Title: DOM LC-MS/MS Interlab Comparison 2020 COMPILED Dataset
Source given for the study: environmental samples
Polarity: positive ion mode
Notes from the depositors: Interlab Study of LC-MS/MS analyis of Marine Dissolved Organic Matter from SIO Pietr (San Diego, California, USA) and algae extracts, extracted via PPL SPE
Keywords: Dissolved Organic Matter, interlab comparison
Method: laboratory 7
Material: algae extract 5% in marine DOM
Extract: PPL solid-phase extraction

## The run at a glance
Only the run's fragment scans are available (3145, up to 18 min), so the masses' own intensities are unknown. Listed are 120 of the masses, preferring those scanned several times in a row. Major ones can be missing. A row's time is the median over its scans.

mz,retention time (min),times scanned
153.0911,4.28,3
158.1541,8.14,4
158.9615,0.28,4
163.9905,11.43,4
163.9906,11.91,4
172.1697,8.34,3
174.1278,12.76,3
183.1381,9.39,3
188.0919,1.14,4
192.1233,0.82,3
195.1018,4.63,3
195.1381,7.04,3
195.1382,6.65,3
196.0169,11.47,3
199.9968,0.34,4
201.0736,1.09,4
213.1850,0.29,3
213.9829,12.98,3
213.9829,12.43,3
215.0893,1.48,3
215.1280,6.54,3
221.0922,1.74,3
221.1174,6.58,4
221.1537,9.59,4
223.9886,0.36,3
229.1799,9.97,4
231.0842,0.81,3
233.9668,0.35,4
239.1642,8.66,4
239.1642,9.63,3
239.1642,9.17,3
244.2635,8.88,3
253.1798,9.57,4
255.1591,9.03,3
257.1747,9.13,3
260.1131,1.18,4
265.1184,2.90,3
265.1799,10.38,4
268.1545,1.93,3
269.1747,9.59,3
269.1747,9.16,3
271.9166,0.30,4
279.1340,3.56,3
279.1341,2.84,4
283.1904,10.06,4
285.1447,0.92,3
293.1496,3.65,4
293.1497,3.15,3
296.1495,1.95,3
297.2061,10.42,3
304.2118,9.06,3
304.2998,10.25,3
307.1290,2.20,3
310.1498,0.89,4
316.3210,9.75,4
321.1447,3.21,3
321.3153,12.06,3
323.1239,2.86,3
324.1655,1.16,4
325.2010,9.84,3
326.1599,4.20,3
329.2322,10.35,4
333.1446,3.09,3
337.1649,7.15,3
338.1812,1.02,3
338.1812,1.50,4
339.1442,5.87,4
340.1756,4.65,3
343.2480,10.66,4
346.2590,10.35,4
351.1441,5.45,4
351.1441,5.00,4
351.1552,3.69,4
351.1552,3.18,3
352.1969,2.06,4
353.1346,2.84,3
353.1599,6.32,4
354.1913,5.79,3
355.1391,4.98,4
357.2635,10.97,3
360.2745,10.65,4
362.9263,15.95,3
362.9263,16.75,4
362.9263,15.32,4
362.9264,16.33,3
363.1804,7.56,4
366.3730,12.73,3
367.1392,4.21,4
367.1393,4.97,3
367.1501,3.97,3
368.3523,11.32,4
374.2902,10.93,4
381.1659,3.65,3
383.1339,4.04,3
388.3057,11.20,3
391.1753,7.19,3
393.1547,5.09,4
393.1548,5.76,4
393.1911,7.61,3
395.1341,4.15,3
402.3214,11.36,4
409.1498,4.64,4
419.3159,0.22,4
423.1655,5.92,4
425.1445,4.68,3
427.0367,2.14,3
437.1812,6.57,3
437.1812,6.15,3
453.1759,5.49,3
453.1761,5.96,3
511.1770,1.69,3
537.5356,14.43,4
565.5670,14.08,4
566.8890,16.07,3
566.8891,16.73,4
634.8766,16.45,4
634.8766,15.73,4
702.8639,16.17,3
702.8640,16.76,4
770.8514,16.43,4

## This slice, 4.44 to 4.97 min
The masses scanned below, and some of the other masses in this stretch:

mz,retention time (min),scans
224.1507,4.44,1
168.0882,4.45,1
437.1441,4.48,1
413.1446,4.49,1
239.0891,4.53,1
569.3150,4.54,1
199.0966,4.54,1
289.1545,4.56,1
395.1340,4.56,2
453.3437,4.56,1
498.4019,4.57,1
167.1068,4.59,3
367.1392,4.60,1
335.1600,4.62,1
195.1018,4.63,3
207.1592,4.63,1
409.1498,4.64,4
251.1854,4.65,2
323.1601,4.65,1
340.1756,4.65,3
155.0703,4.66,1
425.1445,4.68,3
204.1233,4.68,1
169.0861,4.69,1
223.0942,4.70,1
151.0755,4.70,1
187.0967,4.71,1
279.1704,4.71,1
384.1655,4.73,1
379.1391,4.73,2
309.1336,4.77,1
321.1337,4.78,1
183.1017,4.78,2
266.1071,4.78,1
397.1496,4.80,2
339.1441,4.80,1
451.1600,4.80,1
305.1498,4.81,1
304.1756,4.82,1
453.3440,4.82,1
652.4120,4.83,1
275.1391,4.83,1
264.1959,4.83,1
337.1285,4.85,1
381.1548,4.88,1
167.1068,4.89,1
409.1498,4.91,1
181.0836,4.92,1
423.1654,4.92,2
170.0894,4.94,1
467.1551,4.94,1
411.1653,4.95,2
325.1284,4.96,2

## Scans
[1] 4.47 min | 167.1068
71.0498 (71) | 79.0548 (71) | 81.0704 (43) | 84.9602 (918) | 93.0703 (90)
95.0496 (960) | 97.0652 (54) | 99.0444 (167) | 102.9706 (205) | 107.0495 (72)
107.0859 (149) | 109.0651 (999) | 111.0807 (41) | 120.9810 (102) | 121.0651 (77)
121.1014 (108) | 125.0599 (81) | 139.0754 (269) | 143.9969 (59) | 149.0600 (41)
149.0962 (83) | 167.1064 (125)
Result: Ion formula C10H15O2+; adduct and structure open.
Peak assignments: 71.0498 = C4H7O+ (C6H8O lost) | 79.0548 = C6H7+ (C4H8O2 lost) | 81.0704 = C6H9+ (C4H6O2 lost) | 93.0703 = C7H9+ (C3H6O2 lost) | 95.0496 = C6H7O+ (C4H8O lost) | 97.0652 = C6H9O+ (C4H6O lost) | 99.0444 = C5H7O2+ (C5H8 lost) | 107.0495 = C7H7O+ (C3H8O lost) | 107.0859 = C8H11+ (C2H4O2 lost) | 109.0651 = C7H9O+ (C3H6O lost) | 111.0807 = C7H11O+ (C3H4O lost) | 121.0651 = C8H9O+ (C2H6O lost) | 121.1014 = C9H13+ (CH2O2 lost) | 125.0599 = C7H9O2+ (C3H6 lost) | 139.0754 = C8H11O2+ (C2H4 lost) | 149.0962 = C10H13O+ (H2O lost) | 167.1064 = C10H15O2+ (precursor)

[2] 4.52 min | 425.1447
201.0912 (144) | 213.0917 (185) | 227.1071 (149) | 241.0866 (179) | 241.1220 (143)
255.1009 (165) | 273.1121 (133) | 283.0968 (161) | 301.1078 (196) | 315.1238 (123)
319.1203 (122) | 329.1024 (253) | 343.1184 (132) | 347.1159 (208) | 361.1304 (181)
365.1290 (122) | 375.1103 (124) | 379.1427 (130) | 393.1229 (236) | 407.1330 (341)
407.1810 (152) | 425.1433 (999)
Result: C20H25O10+; most likely C20H24O10 as [M+H]+. No structure assigned.
Peak assignments: 201.0912 = C13H13O2+ | 213.0917 = C14H13O2+ | 227.1071 = C15H15O2+ (C5H10O8 lost) | 241.0866 = C15H13O3+ (C5H12O7 lost) | 273.1121 = C16H17O4+ (C4H8O6 lost) | 283.0968 = C17H15O4+ | 301.1078 = C17H17O5+ (C3H8O5 lost) | 315.1238 = C18H19O5+ (C2H6O5 lost) | 329.1024 = C18H17O6+ | 343.1184 = C19H19O6+ | 361.1304 = C19H21O7+ (CH2O2 + H2O lost) | 425.1433 = C20H25O10+ (precursor)

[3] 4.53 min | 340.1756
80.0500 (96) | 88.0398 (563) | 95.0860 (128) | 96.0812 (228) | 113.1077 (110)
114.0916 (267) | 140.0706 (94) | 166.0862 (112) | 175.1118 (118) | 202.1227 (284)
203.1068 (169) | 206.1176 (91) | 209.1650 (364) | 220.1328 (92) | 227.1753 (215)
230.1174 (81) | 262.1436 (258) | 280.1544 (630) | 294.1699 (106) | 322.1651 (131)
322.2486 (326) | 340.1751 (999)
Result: Ion formula C17H26NO6+; adduct and structure open.
Peak assignments: 80.0500 = C5H6N+ | 88.0398 = C3H6NO2+ | 95.0860 = C7H11+ | 96.0812 = C6H10N+ | 114.0916 = C6H12NO+ | 140.0706 = C7H10NO2+ | 166.0862 = C9H12NO2+ (C8H14O4 lost) | 175.1118 = C12H15O+ (C5H11NO5 lost) | 202.1227 = C13H16NO+ (C4H10O5 lost) | 203.1068 = C13H15O2+ (C4H11NO4 lost) | 206.1176 = C12H16NO2+ (C5H10O4 lost) | 230.1174 = C14H16NO2+ | 280.1544 = C15H22NO4+ (C2H4O2 lost) | 322.1651 = C17H24NO5+ (H2O lost) | 340.1751 = C17H26NO6+ (precursor)

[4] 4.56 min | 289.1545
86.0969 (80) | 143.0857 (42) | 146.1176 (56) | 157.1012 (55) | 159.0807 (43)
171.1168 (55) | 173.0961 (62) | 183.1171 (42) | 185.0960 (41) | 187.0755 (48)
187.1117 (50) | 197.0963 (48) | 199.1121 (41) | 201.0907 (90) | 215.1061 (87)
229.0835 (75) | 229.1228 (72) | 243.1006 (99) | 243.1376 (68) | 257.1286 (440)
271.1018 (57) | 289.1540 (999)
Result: C16H21N2O3+; most likely C16H20N2O3 as [M+H]+. No structure assigned.
Peak assignments: 86.0969 = C5H12N+ | 143.0857 = C11H11+ (C5H10N2O3 lost) | 146.1176 = C7H16NO2+ (C9H5NO lost) | 157.1012 = C12H13+ (C4H8N2O3 lost) | 159.0807 = C11H11O+ (C5H10N2O2 lost) | 171.1168 = C13H15+ (C3H6N2O3 lost) | 173.0961 = C12H13O+ (C4H8N2O2 lost) | 183.1171 = C14H15+ (C2H6N2O3 lost) | 185.0960 = C13H13O+ (C3H8N2O2 lost) | 187.0755 = C12H11O2+ (C4H10N2O lost) | 187.1117 = C13H15O+ (C3H6N2O2 lost) | 197.0963 = C14H13O+ (C2H8N2O2 lost) | 199.1121 = C14H15O+ (C2H6N2O2 lost) | 229.1228 = C15H17O2+ (CH4N2O lost) | 257.1286 = C15H17N2O2+ (CH4O lost) | 289.1540 = C16H21N2O3+ (precursor)
Ranked candidates for C16H20N2O3 [M+H]+: COC(=O)c1ccc(C)cc1C1=NC(C)(C(C)C)C(=O)N1: 0.06 | Imazamethabenz methyl (meta), COC(=O)c1cc(C)ccc1C1=NC(C)(C(C)C)C(=O)N1: 0.04 | not listed: 0.90

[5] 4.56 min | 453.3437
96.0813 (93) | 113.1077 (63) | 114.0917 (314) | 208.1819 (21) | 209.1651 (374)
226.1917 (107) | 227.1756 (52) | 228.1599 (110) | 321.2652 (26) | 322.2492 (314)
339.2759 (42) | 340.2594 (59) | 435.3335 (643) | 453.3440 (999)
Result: Ion formula C24H45N4O4+; adduct and structure open. Likely class: Lactams.
Peak assignments: 96.0813 = C6H10N+ | 113.1077 = C6H13N2+ | 114.0917 = C6H12NO+ | 209.1651 = C12H21N2O+ | 226.1917 = C12H24N3O+ | 227.1756 = C12H23N2O2+ | 228.1599 = C12H22NO3+ | 321.2652 = C18H33N4O+ (C6H12O3 lost) | 322.2492 = C18H32N3O2+ (C6H13NO2 lost) | 339.2759 = C18H35N4O2+ (C6H10O2 lost) | 435.3335 = C24H43N4O3+ (H2O lost) | 453.3440 = C24H45N4O4+ (precursor)

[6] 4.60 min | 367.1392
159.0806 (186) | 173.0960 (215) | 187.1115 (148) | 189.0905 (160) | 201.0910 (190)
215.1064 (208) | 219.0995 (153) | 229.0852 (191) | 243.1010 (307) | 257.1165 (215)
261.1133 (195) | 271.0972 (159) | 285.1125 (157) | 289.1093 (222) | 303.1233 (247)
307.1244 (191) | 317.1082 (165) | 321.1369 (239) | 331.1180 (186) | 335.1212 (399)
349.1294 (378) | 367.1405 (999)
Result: Ion formula C18H23O8+; adduct and structure open. May be an in-source fragment.
Peak assignments: 159.0806 = C11H11O+ | 173.0960 = C12H13O+ (C6H10O7 lost) | 187.1115 = C13H15O+ (C5H8O7 lost) | 201.0910 = C13H13O2+ (C5H10O6 lost) | 261.1133 = C15H17O4+ (C3H6O4 lost) | 271.0972 = C16H15O4+ | 285.1125 = C17H17O4+ | 303.1233 = C17H19O5+ (CH2O2 + H2O lost) | 331.1180 = C18H19O6+ (2 H2O lost) | 349.1294 = C18H21O7+ (H2O lost) | 367.1405 = C18H23O8+ (precursor)

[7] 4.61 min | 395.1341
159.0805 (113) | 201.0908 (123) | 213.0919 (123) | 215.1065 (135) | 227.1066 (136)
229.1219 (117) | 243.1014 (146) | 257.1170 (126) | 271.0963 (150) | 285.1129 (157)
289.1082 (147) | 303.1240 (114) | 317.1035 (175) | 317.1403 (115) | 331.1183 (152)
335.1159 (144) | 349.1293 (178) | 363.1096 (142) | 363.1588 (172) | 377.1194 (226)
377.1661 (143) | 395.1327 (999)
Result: C19H23O9+; most likely C19H22O9 as [M+H]+. No structure assigned.
Peak assignments: 159.0805 = C11H11O+ | 201.0908 = C13H13O2+ (C6H10O7 lost) | 213.0919 = C14H13O2+ (C5H10O7 lost) | 215.1065 = C14H15O2+ (C5H8O7 lost) | 227.1066 = C15H15O2+ (C4H8O7 lost) | 243.1014 = C15H15O3+ (C4H8O6 lost) | 285.1129 = C17H17O4+ (C2H6O5 lost) | 289.1082 = C16H17O5+ (C3H6O4 lost) | 303.1240 = C17H19O5+ (C2H4O4 lost) | 317.1035 = C17H17O6+ (C2H6O3 lost) | 317.1403 = C18H21O5+ (CH2O4 lost) | 331.1183 = C18H19O6+ (CH2O2 + H2O lost) | 349.1293 = C18H21O7+ (CH2O2 lost) | 363.1096 = C18H19O8+ (CH4O lost) | 395.1327 = C19H23O9+ (precursor)

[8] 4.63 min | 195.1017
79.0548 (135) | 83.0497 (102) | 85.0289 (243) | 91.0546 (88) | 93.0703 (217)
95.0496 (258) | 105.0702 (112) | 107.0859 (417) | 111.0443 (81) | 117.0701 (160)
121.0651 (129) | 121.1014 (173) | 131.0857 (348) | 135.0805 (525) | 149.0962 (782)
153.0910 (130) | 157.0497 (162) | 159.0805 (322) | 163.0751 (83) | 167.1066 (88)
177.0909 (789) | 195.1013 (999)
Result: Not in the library, but it fragments like Terrecyclic Acid (C=C1C(=O)CC2C3CCC(C(=O)O)C12CC3(C)C) offset by -54.0470 = -C4H6. (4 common, 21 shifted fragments) So [M+H]+ of C11H14O3. The formula is firmer than the structure.
Peak assignments: 79.0548 = C6H7+ (C5H8O3 lost) | 91.0546 = C7H7+ (C4H8O3 lost) | 93.0703 = C7H9+ (C4H6O3 lost) | 105.0702 = C8H9+ (C3H6O3 lost) | 107.0859 = C8H11+ (C3H4O3 lost) | 111.0443 = C6H7O2+ (C5H8O lost) | 117.0701 = C9H9+ (C2H6O3 lost) | 121.0651 = C8H9O+ (C3H6O2 lost) | 121.1014 = C9H13+ (C2H2O3 lost) | 131.0857 = C10H11+ (CH2O2 + H2O lost) | 135.0805 = C9H11O+ (C2H4O2 lost) | 149.0962 = C10H13O+ (CH2O2 lost) | 153.0910 = C9H13O2+ (C2H2O lost) | 159.0805 = C11H11O+ (2 H2O lost) | 167.1066 = C10H15O2+ (CO lost) | 177.0909 = C11H13O2+ (H2O lost) | 195.1013 = C11H15O3+ (precursor)

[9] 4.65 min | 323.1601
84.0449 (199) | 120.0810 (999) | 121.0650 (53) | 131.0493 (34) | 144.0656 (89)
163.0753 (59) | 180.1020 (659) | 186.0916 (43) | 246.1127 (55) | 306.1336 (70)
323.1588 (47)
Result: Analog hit: 3-amino-4-((1-methoxy-1-oxo-3-phenylpropan-2-yl)amino)-2-oxobutanoic acid pentanoyl chloride | CCCCC(=O)NC(CNC(Cc1ccccc1)C(=O)OC)C(=O)C(=O)O | [M+H]+ | delta -56.0262 | -C3H4O. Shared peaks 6, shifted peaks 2. Formula C16H22N2O5, [M+H]+. The scaffold is a hypothesis.
Peak assignments: 120.0810 = C8H10N+ | 121.0650 = C8H9O+ | 131.0493 = C9H7O+ (C7H16N2O4 lost) | 144.0656 = C6H10NO3+ (C10H13NO2 lost) | 163.0753 = C10H11O2+ (C6H12N2O3 lost) | 180.1020 = C10H14NO2+ (C6H9NO3 lost) | 323.1588 = C16H23N2O5+ (precursor)

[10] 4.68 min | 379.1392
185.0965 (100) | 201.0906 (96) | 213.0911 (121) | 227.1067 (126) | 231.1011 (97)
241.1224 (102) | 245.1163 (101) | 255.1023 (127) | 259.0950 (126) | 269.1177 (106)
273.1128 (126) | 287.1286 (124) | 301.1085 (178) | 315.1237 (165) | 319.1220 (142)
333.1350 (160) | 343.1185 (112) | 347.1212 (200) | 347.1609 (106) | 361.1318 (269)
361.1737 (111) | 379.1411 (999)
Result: C19H23O8+; most likely C19H22O8 as [M+H]+. No structure assigned.
Peak assignments: 185.0965 = C13H13O+ (C6H10O7 lost) | 213.0911 = C14H13O2+ (C5H10O6 lost) | 227.1067 = C15H15O2+ (C4H8O6 lost) | 241.1224 = C16H17O2+ (C3H6O6 lost) | 255.1023 = C16H15O3+ (C3H8O5 lost) | 269.1177 = C17H17O3+ (C2H6O5 lost) | 273.1128 = C16H17O4+ (C3H6O4 lost) | 287.1286 = C17H19O4+ (C2H4O4 lost) | 301.1085 = C17H17O5+ (C2H6O3 lost) | 315.1237 = C18H19O5+ (CH2O2 + H2O lost) | 333.1350 = C18H21O6+ (CH2O2 lost) | 343.1185 = C19H19O6+ (2 H2O lost) | 379.1411 = C19H23O8+ (precursor)

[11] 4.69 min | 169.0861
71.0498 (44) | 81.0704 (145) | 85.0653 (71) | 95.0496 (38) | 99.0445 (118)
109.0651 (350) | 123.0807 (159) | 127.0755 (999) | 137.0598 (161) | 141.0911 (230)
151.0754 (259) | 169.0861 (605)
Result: Ion formula C9H13O3+; adduct and structure open.
Peak assignments: 71.0498 = C4H7O+ (C5H6O2 lost) | 81.0704 = C6H9+ (C3H4O3 lost) | 85.0653 = C5H9O+ (C4H4O2 lost) | 99.0445 = C5H7O2+ (C4H6O lost) | 109.0651 = C7H9O+ (C2H4O2 lost) | 123.0807 = C8H11O+ (CH2O2 lost) | 127.0755 = C7H11O2+ (C2H2O lost) | 137.0598 = C8H9O2+ (CH4O lost) | 141.0911 = C8H13O2+ (CO lost) | 151.0754 = C9H11O2+ (H2O lost) | 169.0861 = C9H13O3+ (precursor)

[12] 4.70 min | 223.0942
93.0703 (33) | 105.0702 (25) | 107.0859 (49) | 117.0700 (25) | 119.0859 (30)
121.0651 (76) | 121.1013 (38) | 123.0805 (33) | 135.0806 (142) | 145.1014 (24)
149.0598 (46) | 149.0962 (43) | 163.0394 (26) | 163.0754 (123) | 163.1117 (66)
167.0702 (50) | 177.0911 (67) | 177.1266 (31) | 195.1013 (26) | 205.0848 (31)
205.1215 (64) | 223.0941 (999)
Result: C10H16NaO4+; most likely C10H16O4 as [M+Na]+. No structure assigned.
Peak assignments: 93.0703 = C7H9+ (C3H7NaO4 lost) | 105.0702 = C8H9+ | 107.0859 = C8H11+ (C2H5NaO4 lost) | 117.0700 = C9H9+ | 119.0859 = C9H11+ | 121.0651 = C8H9O+ | 121.1013 = C9H13+ (CH3NaO4 lost) | 123.0805 = C8H11O+ (C2H5NaO3 lost) | 135.0806 = C9H11O+ | 149.0598 = C9H9O2+ | 149.0962 = C10H13O+ | 163.0754 = C10H11O2+ | 167.0702 = C9H11O3+ | 205.0848 = C10H14NaO3+ (H2O lost) | 223.0941 = C10H16NaO4+ (precursor)
Ranked candidates for C10H16O4 [M+Na]+: Camphoric acid, CC1(C(=O)O)CCC(C(=O)O)C1(C)C: 0.10 | not listed: 0.90

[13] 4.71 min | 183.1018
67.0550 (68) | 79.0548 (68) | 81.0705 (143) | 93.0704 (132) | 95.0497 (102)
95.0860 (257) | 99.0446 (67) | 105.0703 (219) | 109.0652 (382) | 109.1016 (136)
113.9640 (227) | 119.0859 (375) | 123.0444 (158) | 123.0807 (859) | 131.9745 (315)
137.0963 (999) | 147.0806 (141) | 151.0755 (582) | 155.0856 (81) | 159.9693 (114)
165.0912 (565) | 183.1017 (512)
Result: Ion formula C10H15O3+; adduct and structure open.
Peak assignments: 67.0550 = C5H7+ (C5H8O3 lost) | 79.0548 = C6H7+ (C4H8O3 lost) | 81.0705 = C6H9+ (C4H6O3 lost) | 93.0704 = C7H9+ (C3H6O3 lost) | 95.0497 = C6H7O+ (C4H8O2 lost) | 95.0860 = C7H11+ (C3H4O3 lost) | 99.0446 = C5H7O2+ (C5H8O lost) | 105.0703 = C8H9+ (C2H6O3 lost) | 109.0652 = C7H9O+ (C3H6O2 lost) | 109.1016 = C8H13+ (C2H2O3 lost) | 119.0859 = C9H11+ (CH2O2 + H2O lost) | 123.0444 = C7H7O2+ (C3H8O lost) | 123.0807 = C8H11O+ (C2H4O2 lost) | 137.0963 = C9H13O+ (CH2O2 lost) | 147.0806 = C10H11O+ (2 H2O lost) | 151.0755 = C9H11O2+ (CH4O lost) | 165.0912 = C10H13O2+ (H2O lost) | 183.1017 = C10H15O3+ (precursor)

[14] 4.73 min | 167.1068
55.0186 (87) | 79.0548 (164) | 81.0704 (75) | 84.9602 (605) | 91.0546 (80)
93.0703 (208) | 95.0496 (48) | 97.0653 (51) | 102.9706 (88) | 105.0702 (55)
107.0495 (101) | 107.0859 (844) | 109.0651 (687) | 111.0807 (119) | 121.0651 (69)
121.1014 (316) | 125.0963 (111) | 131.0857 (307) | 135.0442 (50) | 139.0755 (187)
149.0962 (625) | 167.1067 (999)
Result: Ion formula C10H15O2+; adduct and structure open.
Peak assignments: 55.0186 = C3H3O+ (C7H12O lost) | 79.0548 = C6H7+ (C4H8O2 lost) | 81.0704 = C6H9+ (C4H6O2 lost) | 91.0546 = C7H7+ (C3H8O2 lost) | 93.0703 = C7H9+ (C3H6O2 lost) | 95.0496 = C6H7O+ (C4H8O lost) | 97.0653 = C6H9O+ (C4H6O lost) | 105.0702 = C8H9+ (C2H6O2 lost) | 107.0495 = C7H7O+ (C3H8O lost) | 107.0859 = C8H11+ (C2H4O2 lost) | 109.0651 = C7H9O+ (C3H6O lost) | 111.0807 = C7H11O+ (C3H4O lost) | 121.0651 = C8H9O+ (C2H6O lost) | 121.1014 = C9H13+ (CH2O2 lost) | 125.0963 = C8H13O+ (C2H2O lost) | 131.0857 = C10H11+ (2 H2O lost) | 139.0755 = C8H11O2+ (C2H4 lost) | 149.0962 = C10H13O+ (H2O lost) | 167.1067 = C10H15O2+ (precursor)

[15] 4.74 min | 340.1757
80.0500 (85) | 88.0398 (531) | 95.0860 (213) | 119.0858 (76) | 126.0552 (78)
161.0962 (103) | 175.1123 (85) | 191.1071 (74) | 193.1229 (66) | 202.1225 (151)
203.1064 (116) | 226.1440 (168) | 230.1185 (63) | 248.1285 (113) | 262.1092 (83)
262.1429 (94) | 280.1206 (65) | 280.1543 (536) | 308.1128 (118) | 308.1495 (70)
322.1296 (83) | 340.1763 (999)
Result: C17H26NO6+; most likely C17H25NO6 as [M+H]+. No structure assigned. Likely class: Carboxylic acids and derivatives.
Peak assignments: 80.0500 = C5H6N+ | 88.0398 = C3H6NO2+ | 95.0860 = C7H11+ | 119.0858 = C9H11+ | 126.0552 = C6H8NO2+ | 161.0962 = C11H13O+ (C6H13NO5 lost) | 175.1123 = C12H15O+ (C5H11NO5 lost) | 191.1071 = C12H15O2+ (C5H11NO4 lost) | 193.1229 = C12H17O2+ (C5H9NO4 lost) | 202.1225 = C13H16NO+ (C4H10O5 lost) | 203.1064 = C13H15O2+ (C4H11NO4 lost) | 226.1440 = C12H20NO3+ (C5H6O3 lost) | 230.1185 = C14H16NO2+ | 248.1285 = C14H18NO3+ (C3H8O3 lost) | 262.1092 = C14H16NO4+ | 280.1543 = C15H22NO4+ (C2H4O2 lost) | 308.1495 = C16H22NO5+ (CH4O lost) | 340.1763 = C17H26NO6+ (precursor)

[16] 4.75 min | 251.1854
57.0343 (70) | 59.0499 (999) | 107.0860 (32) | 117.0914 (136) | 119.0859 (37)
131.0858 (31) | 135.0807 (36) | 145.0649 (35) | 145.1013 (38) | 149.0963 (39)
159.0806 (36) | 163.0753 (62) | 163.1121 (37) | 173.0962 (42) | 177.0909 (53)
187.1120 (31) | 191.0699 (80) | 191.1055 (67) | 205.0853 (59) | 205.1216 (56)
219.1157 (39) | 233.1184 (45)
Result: C12H27O5+; most likely C12H26O5 as [M+H]+. No structure assigned. Likely class: Organooxygen compounds.
Peak assignments: 57.0343 = C3H5O+ | 59.0499 = C3H7O+ (C9H20O4 lost) | 117.0914 = C6H13O2+ (C6H14O3 lost)
Ranked candidates for C12H26O5 [M+H]+: Tetrapropylene glycol, CC(O)COC(C)COC(C)COC(C)CO: 0.48 | CC(O)COC(C)COCC(C)OCC(C)O: 0.04 | not listed: 0.48

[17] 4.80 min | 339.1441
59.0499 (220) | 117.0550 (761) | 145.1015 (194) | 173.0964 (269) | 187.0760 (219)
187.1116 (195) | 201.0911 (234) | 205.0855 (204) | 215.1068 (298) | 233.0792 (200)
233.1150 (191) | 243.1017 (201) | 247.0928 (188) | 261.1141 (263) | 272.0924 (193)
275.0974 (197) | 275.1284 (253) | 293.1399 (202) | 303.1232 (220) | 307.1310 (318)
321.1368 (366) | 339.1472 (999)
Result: Losses from the precursor: 2 H2O to 303.1232, CH2O2 to 293.1399, CH2O2 + H2O to 275.1284. By mass alone: 145.1015 C11H13+, 117.0550 C5H9O3+. No formula scored well. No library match.

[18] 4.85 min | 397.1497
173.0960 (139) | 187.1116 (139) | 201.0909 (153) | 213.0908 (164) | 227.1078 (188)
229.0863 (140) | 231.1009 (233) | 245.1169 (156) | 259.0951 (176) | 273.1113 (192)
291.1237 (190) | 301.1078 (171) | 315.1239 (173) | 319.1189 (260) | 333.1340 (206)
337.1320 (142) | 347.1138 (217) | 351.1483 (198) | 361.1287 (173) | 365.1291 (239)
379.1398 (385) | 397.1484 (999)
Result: C19H25O9+; most likely C19H24O9 as [M+H]+. No structure assigned.
Peak assignments: 173.0960 = C12H13O+ | 187.1116 = C13H15O+ | 201.0909 = C13H13O2+ (C6H12O7 lost) | 213.0908 = C14H13O2+ (C5H12O7 lost) | 227.1078 = C15H15O2+ (C4H10O7 lost) | 229.0863 = C14H13O3+ (C5H12O6 lost) | 291.1237 = C16H19O5+ (C3H6O4 lost) | 301.1078 = C17H17O5+ | 315.1239 = C18H19O5+ | 319.1189 = C17H19O6+ (C2H6O3 lost) | 333.1340 = C18H21O6+ (CH2O2 + H2O lost) | 347.1138 = C18H19O7+ | 361.1287 = C19H21O7+ (2 H2O lost) | 379.1398 = C19H23O8+ (H2O lost) | 397.1484 = C19H25O9+ (precursor)

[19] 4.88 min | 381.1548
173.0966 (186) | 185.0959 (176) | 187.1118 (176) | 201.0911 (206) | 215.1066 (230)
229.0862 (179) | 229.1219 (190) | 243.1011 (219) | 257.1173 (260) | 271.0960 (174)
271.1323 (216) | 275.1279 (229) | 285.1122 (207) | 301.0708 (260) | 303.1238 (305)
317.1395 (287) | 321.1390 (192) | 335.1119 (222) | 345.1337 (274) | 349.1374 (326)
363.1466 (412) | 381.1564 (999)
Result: C19H25O8+; most likely C19H24O8 as [M+H]+. No structure assigned.
Peak assignments: 173.0966 = C12H13O+ | 185.0959 = C13H13O+ (C6H12O7 lost) | 187.1118 = C13H15O+ (C6H10O7 lost) | 201.0911 = C13H13O2+ (C6H12O6 lost) | 215.1066 = C14H15O2+ (C5H10O6 lost) | 229.0862 = C14H13O3+ (C5H12O5 lost) | 257.1173 = C16H17O3+ (C3H8O5 lost) | 275.1279 = C16H19O4+ (C3H6O4 lost) | 285.1122 = C17H17O4+ | 301.0708 = C16H13O6+ | 303.1238 = C17H19O5+ (C2H6O3 lost) | 317.1395 = C18H21O5+ (CH2O2 + H2O lost) | 345.1337 = C19H21O6+ (2 H2O lost) | 381.1564 = C19H25O8+ (precursor)

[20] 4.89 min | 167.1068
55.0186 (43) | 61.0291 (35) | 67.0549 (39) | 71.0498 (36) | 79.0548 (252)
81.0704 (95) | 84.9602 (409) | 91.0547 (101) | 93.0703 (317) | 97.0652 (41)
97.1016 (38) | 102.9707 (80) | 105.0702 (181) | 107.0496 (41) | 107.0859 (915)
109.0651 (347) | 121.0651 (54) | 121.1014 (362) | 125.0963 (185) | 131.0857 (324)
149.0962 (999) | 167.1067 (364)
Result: Ion formula C10H15O2+; adduct and structure open. May be an in-source fragment.
Peak assignments: 55.0186 = C3H3O+ (C7H12O lost) | 79.0548 = C6H7+ (C4H8O2 lost) | 81.0704 = C6H9+ (C4H6O2 lost) | 91.0547 = C7H7+ (C3H8O2 lost) | 93.0703 = C7H9+ (C3H6O2 lost) | 97.0652 = C6H9O+ (C4H6O lost) | 105.0702 = C8H9+ (C2H6O2 lost) | 107.0496 = C7H7O+ (C3H8O lost) | 107.0859 = C8H11+ (C2H4O2 lost) | 109.0651 = C7H9O+ (C3H6O lost) | 121.0651 = C8H9O+ (C2H6O lost) | 121.1014 = C9H13+ (CH2O2 lost) | 125.0963 = C8H13O+ (C2H2O lost) | 131.0857 = C10H11+ (2 H2O lost) | 149.0962 = C10H13O+ (H2O lost) | 167.1067 = C10H15O2+ (precursor)

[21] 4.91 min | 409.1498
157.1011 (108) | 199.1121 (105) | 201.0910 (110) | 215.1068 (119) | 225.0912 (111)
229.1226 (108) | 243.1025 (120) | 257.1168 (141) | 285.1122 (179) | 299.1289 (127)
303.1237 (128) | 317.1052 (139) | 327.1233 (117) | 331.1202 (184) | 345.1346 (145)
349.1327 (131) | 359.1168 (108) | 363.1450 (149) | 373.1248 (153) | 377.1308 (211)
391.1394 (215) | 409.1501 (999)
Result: C20H25O9+; most likely C20H24O9 as [M+H]+. No structure assigned.
Peak assignments: 157.1011 = C12H13+ | 199.1121 = C14H15O+ | 201.0910 = C13H13O2+ | 215.1068 = C14H15O2+ (C6H10O7 lost) | 225.0912 = C15H13O2+ (C5H12O7 lost) | 229.1226 = C15H17O2+ (C5H8O7 lost) | 243.1025 = C15H15O3+ (C5H10O6 lost) | 285.1122 = C17H17O4+ (C3H8O5 lost) | 299.1289 = C18H19O4+ (C2H6O5 lost) | 303.1237 = C17H19O5+ (C3H6O4 lost) | 327.1233 = C19H19O5+ | 345.1346 = C19H21O6+ (CH2O2 + H2O lost) | 363.1450 = C19H23O7+ (CH2O2 lost) | 391.1394 = C20H23O8+ (H2O lost) | 409.1501 = C20H25O9+ (precursor)

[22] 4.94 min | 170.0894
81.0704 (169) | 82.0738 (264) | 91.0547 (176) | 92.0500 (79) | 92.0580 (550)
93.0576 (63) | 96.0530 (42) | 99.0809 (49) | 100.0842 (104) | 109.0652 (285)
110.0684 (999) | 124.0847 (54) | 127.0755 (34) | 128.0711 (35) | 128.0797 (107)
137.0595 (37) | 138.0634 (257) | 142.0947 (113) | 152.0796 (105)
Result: Ion formula C9H13O3+; adduct and structure open. What was isolated is the M+1 isotope of that ion.

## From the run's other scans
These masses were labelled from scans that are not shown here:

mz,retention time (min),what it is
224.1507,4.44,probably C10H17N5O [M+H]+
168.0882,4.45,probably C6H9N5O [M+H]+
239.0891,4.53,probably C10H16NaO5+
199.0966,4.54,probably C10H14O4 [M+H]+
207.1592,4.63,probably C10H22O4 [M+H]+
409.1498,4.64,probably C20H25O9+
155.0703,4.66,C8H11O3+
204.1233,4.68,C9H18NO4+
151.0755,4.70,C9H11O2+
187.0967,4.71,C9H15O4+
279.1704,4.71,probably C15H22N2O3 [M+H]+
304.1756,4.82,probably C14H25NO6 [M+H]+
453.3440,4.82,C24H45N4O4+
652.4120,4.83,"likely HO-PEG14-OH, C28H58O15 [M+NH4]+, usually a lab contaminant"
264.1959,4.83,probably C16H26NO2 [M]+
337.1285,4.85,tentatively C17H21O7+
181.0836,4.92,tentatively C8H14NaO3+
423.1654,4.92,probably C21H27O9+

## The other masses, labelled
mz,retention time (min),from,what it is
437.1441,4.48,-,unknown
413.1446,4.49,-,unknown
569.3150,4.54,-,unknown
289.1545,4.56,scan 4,probably C16H20N2O3 [M+H]+
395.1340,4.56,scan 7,probably C19H22O9 [M+H]+
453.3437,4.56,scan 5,C24H45N4O4+
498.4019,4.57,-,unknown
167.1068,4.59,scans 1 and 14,C10H15O2+
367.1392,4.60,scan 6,C18H23O8+
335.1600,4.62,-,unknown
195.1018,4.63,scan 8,probably C11H14O3 [M+H]+
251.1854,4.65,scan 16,probably C12H26O5 [M+H]+
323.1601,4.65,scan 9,probably C16H22N2O5 [M+H]+
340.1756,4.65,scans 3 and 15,probably C17H25NO6 [M+H]+
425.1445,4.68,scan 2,probably C20H24O10 [M+H]+
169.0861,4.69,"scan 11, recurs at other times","C9H13O3+ (perhaps background, or a peak's tail)"
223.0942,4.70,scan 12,probably C10H16O4 [M+Na]+
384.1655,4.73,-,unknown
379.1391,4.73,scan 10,probably C19H22O8 [M+H]+
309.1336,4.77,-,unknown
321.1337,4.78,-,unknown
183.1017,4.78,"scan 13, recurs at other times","C10H15O3+ (perhaps background, or a peak's tail)"
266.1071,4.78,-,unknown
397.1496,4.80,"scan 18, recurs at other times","probably C19H24O9 [M+H]+ (perhaps background, or a peak's tail)"
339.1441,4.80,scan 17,unknown
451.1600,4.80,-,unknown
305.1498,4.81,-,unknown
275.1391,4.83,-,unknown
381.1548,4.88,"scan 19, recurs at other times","probably C19H24O8 [M+H]+ (perhaps background, or a peak's tail)"
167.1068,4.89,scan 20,C10H15O2+
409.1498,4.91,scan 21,probably C20H24O9 [M+H]+
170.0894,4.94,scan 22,perhaps an isotope peak of C9H13O3+
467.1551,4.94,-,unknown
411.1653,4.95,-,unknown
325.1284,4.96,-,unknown